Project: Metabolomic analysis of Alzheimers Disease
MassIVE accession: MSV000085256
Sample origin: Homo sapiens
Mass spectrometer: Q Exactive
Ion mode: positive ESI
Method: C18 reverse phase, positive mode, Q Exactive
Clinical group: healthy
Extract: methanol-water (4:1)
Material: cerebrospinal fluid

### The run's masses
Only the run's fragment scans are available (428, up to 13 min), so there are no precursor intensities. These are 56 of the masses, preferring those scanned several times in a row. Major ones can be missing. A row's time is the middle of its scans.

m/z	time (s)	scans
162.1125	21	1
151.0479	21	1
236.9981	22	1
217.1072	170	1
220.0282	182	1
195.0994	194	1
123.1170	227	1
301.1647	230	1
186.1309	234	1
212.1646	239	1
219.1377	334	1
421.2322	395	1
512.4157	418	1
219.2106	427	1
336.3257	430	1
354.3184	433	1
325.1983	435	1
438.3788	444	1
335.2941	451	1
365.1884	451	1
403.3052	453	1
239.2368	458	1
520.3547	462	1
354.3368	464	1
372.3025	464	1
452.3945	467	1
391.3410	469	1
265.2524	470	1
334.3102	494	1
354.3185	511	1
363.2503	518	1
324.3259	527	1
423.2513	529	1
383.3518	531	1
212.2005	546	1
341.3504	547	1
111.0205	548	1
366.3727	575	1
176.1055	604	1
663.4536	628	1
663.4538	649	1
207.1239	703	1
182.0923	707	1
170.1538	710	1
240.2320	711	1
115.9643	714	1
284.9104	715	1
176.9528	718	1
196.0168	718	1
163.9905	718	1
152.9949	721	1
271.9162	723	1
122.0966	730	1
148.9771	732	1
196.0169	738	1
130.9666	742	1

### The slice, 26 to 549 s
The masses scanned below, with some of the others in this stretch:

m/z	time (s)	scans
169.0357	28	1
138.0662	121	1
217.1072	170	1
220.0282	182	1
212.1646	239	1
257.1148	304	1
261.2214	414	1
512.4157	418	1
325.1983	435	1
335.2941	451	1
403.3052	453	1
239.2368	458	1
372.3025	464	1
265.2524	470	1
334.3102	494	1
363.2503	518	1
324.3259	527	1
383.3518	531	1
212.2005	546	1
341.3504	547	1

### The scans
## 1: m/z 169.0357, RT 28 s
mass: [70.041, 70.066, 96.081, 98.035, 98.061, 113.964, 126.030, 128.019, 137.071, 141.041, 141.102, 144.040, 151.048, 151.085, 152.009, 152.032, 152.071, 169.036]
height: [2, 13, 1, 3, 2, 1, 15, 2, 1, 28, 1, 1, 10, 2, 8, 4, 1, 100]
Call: Tentatively Uric acid, O=c1[nH]c(=O)c2[nH]c(O)nc2[nH]1 (C5H4N4O3, [M+H]+). Class: Imidazopyrimidines.
Peak assignments: m/z 98.035 C3H4N3O+ loss of C2HNO2; m/z 126.030 C4H4N3O2+ loss of HNCO; m/z 141.041 C4H5N4O2+ loss of CO; m/z 169.036 C5H5N4O3+ (precursor)
Candidates for C5H4N4O3 [M+H]+, with the chance of each: Uric acid, O=c1[nH]c(=O)c2[nH]c(O)nc2[nH]1 (0.64); 7-hydroxy-3H-purine-2,6-dione, O=c1[nH]c(=O)c2c(ncn2O)[nH]1 (0.04); none of these (0.32)

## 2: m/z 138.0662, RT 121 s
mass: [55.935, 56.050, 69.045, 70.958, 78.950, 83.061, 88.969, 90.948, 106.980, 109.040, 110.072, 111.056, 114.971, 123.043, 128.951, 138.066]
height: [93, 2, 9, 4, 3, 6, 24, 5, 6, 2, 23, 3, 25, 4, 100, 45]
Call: Best ion formula, uncertain: C6H8N3O+. The call may need more than this one scan. Some main peaks are unassigned, so the spectrum may be mixed.

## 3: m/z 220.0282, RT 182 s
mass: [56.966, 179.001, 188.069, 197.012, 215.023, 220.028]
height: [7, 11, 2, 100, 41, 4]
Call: Likely metal adduct ion.

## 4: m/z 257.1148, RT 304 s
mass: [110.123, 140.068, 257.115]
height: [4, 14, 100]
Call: Ion formula C14H18NaO3+; adduct and structure open. Another ion of the same compound would help confirm this.

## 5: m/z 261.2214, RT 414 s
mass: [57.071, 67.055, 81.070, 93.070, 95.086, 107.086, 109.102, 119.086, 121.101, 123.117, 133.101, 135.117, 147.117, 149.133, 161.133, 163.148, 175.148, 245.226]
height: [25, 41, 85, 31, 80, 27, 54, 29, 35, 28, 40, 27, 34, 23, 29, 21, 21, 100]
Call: Ion formula C18H29O+; adduct and structure open.
Peak assignments: m/z 57.071 C4H9+; m/z 67.055 C5H7+; m/z 81.070 C6H9+; m/z 93.070 C7H9+; m/z 95.086 C7H11+; m/z 107.086 C8H11+; m/z 109.102 C8H13+; m/z 119.086 C9H11+; m/z 121.101 C9H13+; m/z 123.117 C9H15+; m/z 133.101 C10H13+; m/z 135.117 C10H15+; m/z 147.117 C11H15+; m/z 149.133 C11H17+; m/z 161.133 C12H17+; m/z 163.148 C12H19+ loss of C6H10O; m/z 175.148 C13H19+ loss of C5H10O

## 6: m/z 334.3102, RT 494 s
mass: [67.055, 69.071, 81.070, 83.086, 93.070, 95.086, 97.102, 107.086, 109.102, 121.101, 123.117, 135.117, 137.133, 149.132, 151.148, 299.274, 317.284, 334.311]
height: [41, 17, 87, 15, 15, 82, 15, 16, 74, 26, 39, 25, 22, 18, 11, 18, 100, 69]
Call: Ion formula C22H40NO+; adduct and structure open. Class: Fatty Acyls.
Peak assignments: m/z 67.055 C5H7+; m/z 69.071 C5H9+; m/z 81.070 C6H9+; m/z 83.086 C6H11+; m/z 93.070 C7H9+; m/z 95.086 C7H11+; m/z 97.102 C7H13+; m/z 107.086 C8H11+; m/z 109.102 C8H13+; m/z 121.101 C9H13+; m/z 123.117 C9H15+; m/z 135.117 C10H15+; m/z 137.133 C10H17+; m/z 149.132 C11H17+; m/z 151.148 C11H19+; m/z 299.274 C22H35+ loss of H2O + NH3; m/z 334.311 C22H40NO+ (precursor)

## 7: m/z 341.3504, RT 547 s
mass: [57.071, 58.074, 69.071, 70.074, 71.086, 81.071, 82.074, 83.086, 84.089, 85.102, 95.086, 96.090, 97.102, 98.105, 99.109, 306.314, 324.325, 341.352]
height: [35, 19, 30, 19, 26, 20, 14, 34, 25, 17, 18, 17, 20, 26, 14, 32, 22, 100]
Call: Neutral losses: NH3 to 324.325, H2O + NH3 to 306.314. Low-mass fragments fit 97.102 C7H13+, 95.086 C7H11+, 85.102 C6H13+, 83.086 C6H11+, 81.071 C6H9+, 71.086 C5H11+, 69.071 C5H9+.

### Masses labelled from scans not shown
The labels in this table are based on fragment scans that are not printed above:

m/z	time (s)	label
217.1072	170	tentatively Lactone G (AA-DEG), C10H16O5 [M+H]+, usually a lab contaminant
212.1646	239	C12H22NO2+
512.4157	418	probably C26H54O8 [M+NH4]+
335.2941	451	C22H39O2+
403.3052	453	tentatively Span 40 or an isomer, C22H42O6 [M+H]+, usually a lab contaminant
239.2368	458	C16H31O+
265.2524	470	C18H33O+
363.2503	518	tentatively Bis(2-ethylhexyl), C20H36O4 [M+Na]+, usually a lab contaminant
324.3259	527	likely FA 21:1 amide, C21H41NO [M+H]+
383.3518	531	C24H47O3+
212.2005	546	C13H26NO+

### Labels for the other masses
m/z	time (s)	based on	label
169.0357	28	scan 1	tentatively Uric acid, C5H4N4O3 [M+H]+
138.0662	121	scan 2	tentatively C6H8N3O+ (the spectrum may be mixed)
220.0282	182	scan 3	probably a metal adduct ion
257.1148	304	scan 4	probably C14H18NaO3+
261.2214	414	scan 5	C18H29O+
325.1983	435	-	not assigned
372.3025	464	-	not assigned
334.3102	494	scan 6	C22H40NO+
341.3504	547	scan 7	not assigned